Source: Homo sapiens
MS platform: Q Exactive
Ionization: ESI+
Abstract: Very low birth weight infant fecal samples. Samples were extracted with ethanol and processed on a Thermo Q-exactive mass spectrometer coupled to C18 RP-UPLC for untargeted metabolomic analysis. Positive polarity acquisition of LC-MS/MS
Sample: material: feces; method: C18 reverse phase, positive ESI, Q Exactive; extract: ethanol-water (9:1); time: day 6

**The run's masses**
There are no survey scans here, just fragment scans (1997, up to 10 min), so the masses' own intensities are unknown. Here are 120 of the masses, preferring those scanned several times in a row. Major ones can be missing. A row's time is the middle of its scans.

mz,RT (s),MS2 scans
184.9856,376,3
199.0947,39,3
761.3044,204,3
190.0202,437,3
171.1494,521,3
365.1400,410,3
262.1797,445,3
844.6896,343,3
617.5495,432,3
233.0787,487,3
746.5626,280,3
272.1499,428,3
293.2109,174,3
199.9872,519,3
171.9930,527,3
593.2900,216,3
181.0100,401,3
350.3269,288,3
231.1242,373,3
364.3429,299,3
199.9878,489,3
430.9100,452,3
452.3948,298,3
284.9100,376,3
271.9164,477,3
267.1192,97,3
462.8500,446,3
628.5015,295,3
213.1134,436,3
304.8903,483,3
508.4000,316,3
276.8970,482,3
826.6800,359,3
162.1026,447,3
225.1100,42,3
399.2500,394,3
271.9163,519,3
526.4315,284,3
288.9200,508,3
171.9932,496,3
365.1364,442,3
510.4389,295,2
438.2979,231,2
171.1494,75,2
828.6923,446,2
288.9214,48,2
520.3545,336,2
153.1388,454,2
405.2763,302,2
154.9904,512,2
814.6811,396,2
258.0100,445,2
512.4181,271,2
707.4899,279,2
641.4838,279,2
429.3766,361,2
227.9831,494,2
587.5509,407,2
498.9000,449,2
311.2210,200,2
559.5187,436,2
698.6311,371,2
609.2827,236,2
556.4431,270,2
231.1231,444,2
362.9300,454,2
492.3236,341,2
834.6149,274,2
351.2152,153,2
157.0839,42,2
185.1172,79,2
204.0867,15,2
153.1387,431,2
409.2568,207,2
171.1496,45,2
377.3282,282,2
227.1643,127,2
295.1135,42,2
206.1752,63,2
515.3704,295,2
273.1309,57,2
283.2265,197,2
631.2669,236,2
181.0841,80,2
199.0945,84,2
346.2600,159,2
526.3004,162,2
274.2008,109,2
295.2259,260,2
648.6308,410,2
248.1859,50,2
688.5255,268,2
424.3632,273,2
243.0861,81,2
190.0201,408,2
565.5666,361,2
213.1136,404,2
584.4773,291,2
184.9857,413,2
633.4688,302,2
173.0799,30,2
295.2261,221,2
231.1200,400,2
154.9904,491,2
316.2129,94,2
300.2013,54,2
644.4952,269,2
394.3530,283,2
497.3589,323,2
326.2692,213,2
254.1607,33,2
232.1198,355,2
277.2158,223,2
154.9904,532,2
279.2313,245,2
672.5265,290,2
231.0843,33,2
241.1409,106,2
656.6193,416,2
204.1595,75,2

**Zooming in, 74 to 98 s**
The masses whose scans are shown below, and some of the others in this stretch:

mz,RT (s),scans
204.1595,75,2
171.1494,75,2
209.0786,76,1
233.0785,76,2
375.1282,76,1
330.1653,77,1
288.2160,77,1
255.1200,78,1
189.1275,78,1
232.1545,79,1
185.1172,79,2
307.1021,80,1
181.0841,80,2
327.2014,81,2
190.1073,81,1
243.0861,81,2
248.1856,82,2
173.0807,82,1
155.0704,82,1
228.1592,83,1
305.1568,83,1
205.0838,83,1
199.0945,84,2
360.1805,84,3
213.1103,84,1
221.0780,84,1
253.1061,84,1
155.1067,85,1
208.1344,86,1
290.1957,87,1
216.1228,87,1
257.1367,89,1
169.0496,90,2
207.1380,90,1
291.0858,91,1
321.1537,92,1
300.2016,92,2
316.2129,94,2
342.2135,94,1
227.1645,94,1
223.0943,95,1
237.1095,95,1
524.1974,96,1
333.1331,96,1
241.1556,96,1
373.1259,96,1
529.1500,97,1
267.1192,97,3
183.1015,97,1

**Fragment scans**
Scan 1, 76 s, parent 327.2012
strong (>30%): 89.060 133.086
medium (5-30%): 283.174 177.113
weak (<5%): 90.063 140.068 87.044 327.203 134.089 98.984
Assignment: The ion is C14H31O8+.
Annotated peaks: 87.044: C4H7O2+; 89.060: C4H9O2+; 133.086: C6H13O3+ (loss of C8H18O5); 177.113: C8H17O4+ (loss of C6H14O4); 283.174: C12H27O7+ (loss of C2H4O); 327.203: C14H31O8+ precursor

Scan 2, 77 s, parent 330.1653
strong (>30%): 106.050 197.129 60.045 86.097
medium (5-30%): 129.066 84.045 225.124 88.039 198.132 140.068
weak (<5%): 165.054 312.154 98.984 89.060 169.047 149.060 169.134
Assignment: The ion is C14H24N3O6+.
Annotated peaks: 60.045: C2H6NO+; 84.045: C4H6NO+; 86.097: C5H12N+; 88.039: C3H6NO2+; 106.050: C3H8NO3+; 129.066: C5H9N2O2+; 197.129: C10H17N2O2+ (loss of C4H7NO4); 225.124: C11H17N2O3+ (loss of C3H7NO3)
Ranked candidates: 12% Glu-Leu-Ser, CC(C)CC(NC(=O)C(N)CCC(=O)O)C(=O)NC(CO)C(=O)O as [M+H-H2O]+; 7% CC(C)CC(NC(=O)C1CCC(=O)N1)C(=O)NC(CO)C(=O)O as [M+H]+ (in silico); 4% Glu-Ile-Ser, CCC(C)C(NC(=O)C(N)CCC(=O)O)C(=O)NC(CO)C(=O)O as [M+H-H2O]+; 77% something else

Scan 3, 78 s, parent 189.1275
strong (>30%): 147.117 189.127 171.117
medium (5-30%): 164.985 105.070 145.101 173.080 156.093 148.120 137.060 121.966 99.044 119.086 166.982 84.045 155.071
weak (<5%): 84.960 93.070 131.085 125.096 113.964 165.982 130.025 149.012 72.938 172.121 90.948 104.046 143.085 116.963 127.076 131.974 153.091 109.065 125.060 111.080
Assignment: The ion is C13H17O+.
Annotated peaks: 93.070: C7H9+ (loss of C6H8O); 105.070: C8H9+ (loss of C5H8O); 119.086: C9H11+ (loss of C4H6O); 125.096: C8H13O+ (loss of C5H4); 131.085: C10H11+ (loss of C3H6O); 145.101: C11H13+ (loss of C2H4O); 147.117: C11H15+ (loss of C2H2O); 156.093: C12H12+•; 171.117: C13H15+ (loss of H2O); 189.127: C13H17O+ precursor

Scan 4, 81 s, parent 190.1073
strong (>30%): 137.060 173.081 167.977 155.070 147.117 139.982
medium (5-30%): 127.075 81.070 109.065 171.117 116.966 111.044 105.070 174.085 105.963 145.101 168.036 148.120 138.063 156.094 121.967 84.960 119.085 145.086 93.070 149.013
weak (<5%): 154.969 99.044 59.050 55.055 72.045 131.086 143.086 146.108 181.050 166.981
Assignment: Likely formula C8H12O4 ([M+NH4]+, ion C8H16NO4+).
Annotated peaks: 81.070: C6H9+ (loss of C2H7NO4); 93.070: C7H9+; 109.065: C7H9O+; 111.044: C6H7O2+; 127.075: C7H11O2+ (loss of CH5NO2); 137.060: C8H9O2+ (loss of 2 H2O + NH3); 145.086: C7H13O3+ (loss of CH3NO); 155.070: C8H11O3+ (loss of H2O + NH3); 173.081: C8H13O4+ (loss of NH3)

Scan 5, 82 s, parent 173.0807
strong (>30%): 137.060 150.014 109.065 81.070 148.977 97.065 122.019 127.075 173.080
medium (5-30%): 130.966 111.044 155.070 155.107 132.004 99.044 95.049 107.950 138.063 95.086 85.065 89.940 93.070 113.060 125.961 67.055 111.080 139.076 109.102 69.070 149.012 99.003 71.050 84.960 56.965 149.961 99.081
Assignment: Appears at about the same time as scan 4, and together they fit one molecule, C8H12O4, as [M+NH4]+ there and [M+H]+ here. That would make the ion C8H13O4+.
Annotated peaks: 67.055: C5H7+ (loss of C3H6O4); 69.070: C5H9+ (loss of C3H4O4); 71.050: C4H7O+ (loss of C4H6O3); 81.070: C6H9+ (loss of C2H4O4); 85.065: C5H9O+ (loss of C3H4O3); 93.070: C7H9+ (loss of CH4O4); 95.049: C6H7O+ (loss of C2H6O3); 95.086: C7H11+ (loss of CH2O4); 97.065: C6H9O+ (loss of C2H4O3); 99.044: C5H7O2+ (loss of C3H6O2); 99.081: C6H11O+ (loss of C2H2O3); 109.065: C7H9O+ (loss of CH2O2 + H2O); 111.044: C6H7O2+ (loss of C2H6O2); 111.080: C7H11O+ (loss of CH2O3); 113.060: C6H9O2+ (loss of C2H4O2); 127.075: C7H11O2+ (loss of CH2O2); 137.060: C8H9O2+ (loss of 2 H2O); 155.070: C8H11O3+ (loss of H2O); 173.080: C8H13O4+ precursor

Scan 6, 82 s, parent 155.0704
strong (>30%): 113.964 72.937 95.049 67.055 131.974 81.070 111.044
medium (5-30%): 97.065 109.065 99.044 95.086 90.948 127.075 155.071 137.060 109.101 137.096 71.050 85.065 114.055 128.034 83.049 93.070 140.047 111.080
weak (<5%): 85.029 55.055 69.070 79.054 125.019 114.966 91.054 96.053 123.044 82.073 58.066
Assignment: The ion is C8H11O3+.
Annotated peaks: 55.055: C4H7+ (loss of C4H4O3); 67.055: C5H7+ (loss of C3H4O3); 69.070: C5H9+ (loss of C3H2O3); 71.050: C4H7O+ (loss of C4H4O2); 79.054: C6H7+ (loss of C2H4O3); 81.070: C6H9+ (loss of C2H2O3); 83.049: C5H7O+ (loss of C3H4O2); 85.029: C4H5O2+ (loss of C4H6O); 85.065: C5H9O+ (loss of C3H2O2); 93.070: C7H9+ (loss of CH2O3); 95.049: C6H7O+ (loss of C2H4O2); 97.065: C6H9O+ (loss of C2H2O2); 99.044: C5H7O2+ (loss of C3H4O); 109.065: C7H9O+ (loss of CH2O2); 111.044: C6H7O2+ (loss of C2H4O); 111.080: C7H11O+ (loss of CO2); 127.075: C7H11O2+ (loss of CO); 137.060: C8H9O2+ (loss of H2O); 155.071: C8H11O3+ precursor

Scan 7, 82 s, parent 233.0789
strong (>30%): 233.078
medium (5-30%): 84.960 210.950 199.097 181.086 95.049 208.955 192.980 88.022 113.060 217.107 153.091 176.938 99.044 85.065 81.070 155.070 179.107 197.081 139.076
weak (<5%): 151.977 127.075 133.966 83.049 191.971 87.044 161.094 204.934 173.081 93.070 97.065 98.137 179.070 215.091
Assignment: Best ion formula, uncertain: C11H14NaO4+. This scan alone may not settle the call.

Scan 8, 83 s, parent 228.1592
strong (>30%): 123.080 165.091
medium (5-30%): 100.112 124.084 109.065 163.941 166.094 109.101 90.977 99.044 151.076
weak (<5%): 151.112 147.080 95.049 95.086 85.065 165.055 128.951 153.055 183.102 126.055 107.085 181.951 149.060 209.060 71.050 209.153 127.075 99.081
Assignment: Likely formula C12H18O3 ([M+NH4]+, ion C12H22NO3+).
Annotated peaks: 85.065: C5H9O+ (loss of C7H13NO2); 95.049: C6H7O+ (loss of C6H15NO2); 95.086: C7H11+ (loss of C5H11NO3); 99.044: C5H7O2+ (loss of C7H15NO); 109.065: C7H9O+ (loss of C5H13NO2); 109.101: C8H13+ (loss of C4H9NO3); 123.080: C8H11O+ (loss of C4H11NO2); 147.080: C10H11O+; 151.076: C9H11O2+; 151.112: C10H15O+ (loss of C2H7NO2); 165.091: C10H13O2+

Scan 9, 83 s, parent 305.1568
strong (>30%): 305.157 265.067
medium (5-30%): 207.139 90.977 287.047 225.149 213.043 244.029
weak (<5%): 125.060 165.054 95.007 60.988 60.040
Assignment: The ion is C12H26NaO7+. Another ion of the same compound would help confirm this.

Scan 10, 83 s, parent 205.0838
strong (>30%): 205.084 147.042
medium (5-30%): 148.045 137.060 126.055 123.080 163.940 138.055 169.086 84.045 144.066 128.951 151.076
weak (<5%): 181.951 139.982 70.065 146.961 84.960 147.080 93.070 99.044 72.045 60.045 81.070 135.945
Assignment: Likely formula C10H14O3 ([M+Na]+, ion C10H14NaO3+). This scan alone may not settle the call.
Annotated peaks: 123.080: C8H11O+ (loss of C2H3NaO2); 137.060: C8H9O2+ (loss of C2H5NaO); 147.042: C7H8NaO2+ (loss of C3H6O); 151.076: C9H11O2+ (loss of CH3NaO); 169.086: C9H13O3+ (loss of CHNa); 205.084: C10H14NaO3+ precursor

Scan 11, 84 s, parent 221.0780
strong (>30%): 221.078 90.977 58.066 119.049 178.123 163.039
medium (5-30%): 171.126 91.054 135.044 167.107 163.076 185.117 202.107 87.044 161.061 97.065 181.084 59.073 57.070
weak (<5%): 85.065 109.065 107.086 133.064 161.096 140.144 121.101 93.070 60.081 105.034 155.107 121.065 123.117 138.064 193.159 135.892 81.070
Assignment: Likely formula C10H14O4 ([M+Na]+, ion C10H14NaO4+). Some main peaks are unassigned, so the spectrum may be mixed.

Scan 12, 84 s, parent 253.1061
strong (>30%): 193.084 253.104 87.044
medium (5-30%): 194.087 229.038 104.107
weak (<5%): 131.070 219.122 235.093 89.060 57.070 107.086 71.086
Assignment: Best ion formula, uncertain: C11H18NaO5+.
Annotated peaks: 87.044: C4H7O2+ (loss of C7H11NaO3); 193.084: C9H14NaO3+ (loss of C2H4O2); 253.104: C11H18NaO5+ precursor

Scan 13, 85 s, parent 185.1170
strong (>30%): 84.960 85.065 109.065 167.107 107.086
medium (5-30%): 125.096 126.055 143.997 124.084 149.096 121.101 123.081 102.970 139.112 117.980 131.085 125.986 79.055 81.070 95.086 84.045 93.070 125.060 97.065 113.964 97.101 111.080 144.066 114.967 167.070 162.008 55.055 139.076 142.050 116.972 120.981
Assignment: Likely formula C10H16O3 ([M+H]+, ion C10H17O3+).
Annotated peaks: 55.055: C4H7+ (loss of C6H10O3); 79.055: C6H7+ (loss of C4H10O3); 81.070: C6H9+ (loss of C4H8O3); 85.065: C5H9O+ (loss of C5H8O2); 93.070: C7H9+ (loss of C3H8O3); 95.086: C7H11+ (loss of C3H6O3); 97.065: C6H9O+ (loss of C4H8O2); 97.101: C7H13+ (loss of C3H4O3); 107.086: C8H11+ (loss of C2H6O3); 109.065: C7H9O+ (loss of C3H8O2); 111.080: C7H11O+ (loss of C3H6O2); 121.101: C9H13+ (loss of CH2O2 + H2O); 123.081: C8H11O+ (loss of C2H6O2); 125.060: C7H9O2+ (loss of C3H8O); 125.096: C8H13O+ (loss of C2H4O2); 131.085: C10H11+ (loss of 3 H2O); 139.076: C8H11O2+ (loss of C2H6O); 139.112: C9H15O+ (loss of CH2O2); 149.096: C10H13O+ (loss of 2 H2O); 167.107: C10H15O2+ (loss of H2O)

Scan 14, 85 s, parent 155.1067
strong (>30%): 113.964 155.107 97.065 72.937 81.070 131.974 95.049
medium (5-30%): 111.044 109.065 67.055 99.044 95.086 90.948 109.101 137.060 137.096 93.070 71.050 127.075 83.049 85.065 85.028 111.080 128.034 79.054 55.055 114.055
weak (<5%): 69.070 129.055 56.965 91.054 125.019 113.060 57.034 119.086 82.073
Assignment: Likely formula C9H14O2 ([M+H]+, ion C9H15O2+).
Annotated peaks: 55.055: C4H7+ (loss of C5H8O2); 67.055: C5H7+ (loss of C4H8O2); 69.070: C5H9+ (loss of C4H6O2); 71.050: C4H7O+ (loss of C5H8O); 79.054: C6H7+ (loss of C3H8O2); 81.070: C6H9+ (loss of C3H6O2); 83.049: C5H7O+ (loss of C4H8O); 85.028: C4H5O2+ (loss of C5H10); 85.065: C5H9O+ (loss of C4H6O); 93.070: C7H9+ (loss of C2H6O2); 95.049: C6H7O+ (loss of C3H8O); 95.086: C7H11+ (loss of C2H4O2); 97.065: C6H9O+ (loss of C3H6O); 99.044: C5H7O2+ (loss of C4H8); 109.065: C7H9O+ (loss of C2H6O); 109.101: C8H13+ (loss of CH2O2); 111.044: C6H7O2+ (loss of C3H8); 111.080: C7H11O+ (loss of C2H4O); 127.075: C7H11O2+ (loss of C2H4); 137.096: C9H13O+ (loss of H2O); 155.107: C9H15O2+ precursor

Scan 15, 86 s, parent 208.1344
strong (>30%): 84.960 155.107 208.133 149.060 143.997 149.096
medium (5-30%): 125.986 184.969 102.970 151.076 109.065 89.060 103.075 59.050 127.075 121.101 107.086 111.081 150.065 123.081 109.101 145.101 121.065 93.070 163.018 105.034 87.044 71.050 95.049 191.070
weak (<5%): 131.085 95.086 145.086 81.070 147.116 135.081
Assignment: Best ion formula, uncertain: C12H18NO2+. This scan alone may not settle the call.
Annotated peaks: 59.050: C3H7O+ (loss of C9H11NO); 71.050: C4H7O+ (loss of C8H11NO); 87.044: C4H7O2+ (loss of C8H11N); 93.070: C7H9+ (loss of C5H9NO2); 95.049: C6H7O+ (loss of C6H11NO); 95.086: C7H11+ (loss of C5H7NO2); 103.075: C5H11O2+ (loss of C7H7N); 105.034: C7H5O+ (loss of C5H13NO); 107.086: C8H11+ (loss of C4H7NO2); 109.065: C7H9O+ (loss of C5H9NO); 109.101: C8H13+ (loss of C4H5NO2); 111.081: C7H11O+ (loss of C5H7NO); 121.065: C8H9O+ (loss of C4H9NO); 121.101: C9H13+ (loss of C3H5NO2); 123.081: C8H11O+ (loss of C4H7NO); 127.075: C7H11O2+ (loss of C5H7N); 131.085: C10H11+ (loss of C2H7NO2); 145.101: C11H13+ (loss of CH5NO2); 149.060: C9H9O2+ (loss of C3H9N); 149.096: C10H13O+ (loss of C2H5NO); 151.076: C9H11O2+ (loss of C3H7N); 155.107: C9H15O2+ (loss of C3H3N); 208.133: C12H18NO2+ precursor

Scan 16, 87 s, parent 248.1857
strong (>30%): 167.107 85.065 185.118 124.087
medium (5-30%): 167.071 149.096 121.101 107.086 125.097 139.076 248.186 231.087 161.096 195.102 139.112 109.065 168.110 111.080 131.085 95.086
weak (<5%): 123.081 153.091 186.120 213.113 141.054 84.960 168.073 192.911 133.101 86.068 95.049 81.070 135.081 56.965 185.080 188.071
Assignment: Likely formula C12H22O4 ([M+NH4]+, ion C12H26NO4+).
Annotated peaks: 85.065: C5H9O+ (loss of C7H17NO3); 95.086: C7H11+; 107.086: C8H11+; 109.065: C7H9O+; 111.080: C7H11O+; 121.101: C9H13+; 123.081: C8H11O+; 125.097: C8H13O+; 131.085: C10H11+; 139.112: C9H15O+; 149.096: C10H13O+; 167.107: C10H15O2+; 185.118: C10H17O3+; 248.186: C12H26NO4+ precursor

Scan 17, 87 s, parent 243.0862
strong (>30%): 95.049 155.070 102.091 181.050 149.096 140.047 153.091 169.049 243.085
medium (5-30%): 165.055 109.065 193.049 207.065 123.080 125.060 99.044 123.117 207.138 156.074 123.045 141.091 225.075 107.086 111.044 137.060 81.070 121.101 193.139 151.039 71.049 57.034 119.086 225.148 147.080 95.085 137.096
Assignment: Likely formula C11H14O6 ([M+H]+, ion C11H15O6+). Likely class: Organooxygen compounds. This scan alone may not settle the call.
Annotated peaks: 57.034: C3H5O+ (loss of C8H10O5); 71.049: C4H7O+ (loss of C7H8O5); 81.070: C6H9+ (loss of C5H6O6); 95.049: C6H7O+ (loss of C5H8O5); 95.085: C7H11+ (loss of C4H4O6); 99.044: C5H7O2+ (loss of C6H8O4); 107.086: C8H11+ (loss of C3H4O6); 109.065: C7H9O+ (loss of C4H6O5); 111.044: C6H7O2+ (loss of C5H8O4); 119.086: C9H11+ (loss of C2H4O6); 121.101: C9H13+ (loss of C2H2O6); 123.045: C7H7O2+ (loss of C4H8O4); 123.080: C8H11O+ (loss of C3H4O5); 125.060: C7H9O2+ (loss of C4H6O4); 137.060: C8H9O2+ (loss of C3H6O4); 137.096: C9H13O+ (loss of C2H2O5); 140.047: C7H8O3+•; 141.091: C8H13O2+ (loss of C3H2O4); 147.080: C10H11O+ (loss of CH4O5); 151.039: C8H7O3+ (loss of C3H8O3); 153.091: C9H13O2+ (loss of C2H2O4); 155.070: C8H11O3+ (loss of C3H4O3); 165.055: C9H9O3+ (loss of C2H6O3); 169.049: C8H9O4+ (loss of C3H6O2); 181.050: C9H9O4+ (loss of C2H6O2); 193.049: C10H9O4+; 207.065: C11H11O4+ (loss of 2 H2O); 225.075: C11H13O5+ (loss of H2O); 243.085: C11H15O6+ precursor
Ranked candidates for C11H14O6 [M+H]+: 39% 2,3-dihydroxy-1-(4-hydroxy-3,5-dimethoxyphenyl)propan-1-one, COc1cc(C(=O)C(O)CO)cc(OC)c1O; 3% methyl 2-hydroxy-2-(4-hydroxy-3,5-dimethoxyphenyl)acetate, COC(=O)C(O)c1cc(OC)c(O)c(OC)c1; 58% something else

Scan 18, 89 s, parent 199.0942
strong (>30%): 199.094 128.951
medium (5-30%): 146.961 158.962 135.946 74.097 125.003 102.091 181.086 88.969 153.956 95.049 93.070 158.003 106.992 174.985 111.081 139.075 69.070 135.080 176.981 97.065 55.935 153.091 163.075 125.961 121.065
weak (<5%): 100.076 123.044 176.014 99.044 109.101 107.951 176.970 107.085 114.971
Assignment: Elutes with scan 11, and together they fit one molecule, C10H14O4, as [M+Na]+ there and [M+H]+ here. Going by this scan only: Small ions: 69.070 C5H9+. No formula scored well. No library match.

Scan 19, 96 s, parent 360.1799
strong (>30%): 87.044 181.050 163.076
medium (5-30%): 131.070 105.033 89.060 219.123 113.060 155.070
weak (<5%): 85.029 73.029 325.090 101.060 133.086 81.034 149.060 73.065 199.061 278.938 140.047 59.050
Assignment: The ion is C20H26NO5+.
Annotated peaks: 87.044: C4H7O2+; 105.033: C7H5O+; 113.060: C6H9O2+; 131.070: C6H11O3+; 155.070: C8H11O3+; 163.076: C10H11O2+ (loss of C10H15NO3); 181.050: C9H9O4+ (loss of C11H17NO); 219.123: C10H19O5+ (loss of C10H7N)

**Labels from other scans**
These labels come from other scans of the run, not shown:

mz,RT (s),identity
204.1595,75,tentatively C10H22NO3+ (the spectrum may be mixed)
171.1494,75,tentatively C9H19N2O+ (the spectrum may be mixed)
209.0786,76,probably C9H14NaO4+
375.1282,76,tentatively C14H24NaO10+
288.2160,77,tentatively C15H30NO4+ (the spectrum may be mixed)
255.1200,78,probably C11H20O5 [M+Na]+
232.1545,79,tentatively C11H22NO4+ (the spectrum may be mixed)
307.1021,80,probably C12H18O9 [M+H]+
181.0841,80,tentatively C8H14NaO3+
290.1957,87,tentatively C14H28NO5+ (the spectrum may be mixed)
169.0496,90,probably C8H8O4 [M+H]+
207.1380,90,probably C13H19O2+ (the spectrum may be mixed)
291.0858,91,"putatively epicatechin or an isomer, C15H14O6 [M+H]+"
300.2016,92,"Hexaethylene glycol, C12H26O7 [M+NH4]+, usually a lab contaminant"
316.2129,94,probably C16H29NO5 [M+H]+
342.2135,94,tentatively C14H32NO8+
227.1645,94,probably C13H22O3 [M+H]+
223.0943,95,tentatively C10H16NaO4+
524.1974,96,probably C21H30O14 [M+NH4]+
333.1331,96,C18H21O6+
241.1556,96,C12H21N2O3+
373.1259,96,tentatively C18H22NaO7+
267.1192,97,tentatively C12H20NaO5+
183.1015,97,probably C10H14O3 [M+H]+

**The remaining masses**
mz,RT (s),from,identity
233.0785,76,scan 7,tentatively C11H14NaO4+
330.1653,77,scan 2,C14H24N3O6+
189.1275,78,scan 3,C13H17O+
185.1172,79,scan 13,probably C10H16O3 [M+H]+
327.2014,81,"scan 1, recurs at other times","C14H31O8+ (perhaps background, or a peak's tail)"
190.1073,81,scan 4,probably C8H12O4 [M+NH4]+
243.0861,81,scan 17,probably C11H14O6 [M+H]+
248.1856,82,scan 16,probably C12H22O4 [M+NH4]+
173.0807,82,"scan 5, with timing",probably [M+H]+ of the molecule that gives 190.1073 (C8H12O4)
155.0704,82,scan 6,C8H11O3+
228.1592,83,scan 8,probably C12H18O3 [M+NH4]+
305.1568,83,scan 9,probably C12H26NaO7+
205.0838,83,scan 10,probably C10H14O3 [M+Na]+
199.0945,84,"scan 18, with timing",probably [M+H]+ of the molecule that gives 221.0780 (C10H14O4)
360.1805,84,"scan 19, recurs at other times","C20H26NO5+ (perhaps background, or a peak's tail)"
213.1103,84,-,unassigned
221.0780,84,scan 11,probably C10H14O4 [M+Na]+ (the spectrum may be mixed)
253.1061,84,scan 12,tentatively C11H18NaO5+
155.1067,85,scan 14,probably C9H14O2 [M+H]+
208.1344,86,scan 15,tentatively C12H18NO2+
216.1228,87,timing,probably [M+NH4]+ of the molecule that gives 221.0780 (C10H14O4)
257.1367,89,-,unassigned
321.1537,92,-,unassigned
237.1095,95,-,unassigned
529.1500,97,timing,probably [M+Na]+ of the molecule that gives 524.1974 (C21H30O14)

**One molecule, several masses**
- At 81 s, 2 masses probably come from one molecule, C8H12O4: 190.1073 [M+NH4]+ and 173.0807 [M+H]+.
- At 84 s, 3 masses probably come from one molecule, C10H14O4: 221.0780 [M+Na]+, 199.0945 [M+H]+ and 216.1228 [M+NH4]+.
- At 96 s, 2 masses probably come from one molecule, C21H30O14: 524.1974 [M+NH4]+ and 529.1500 [M+Na]+.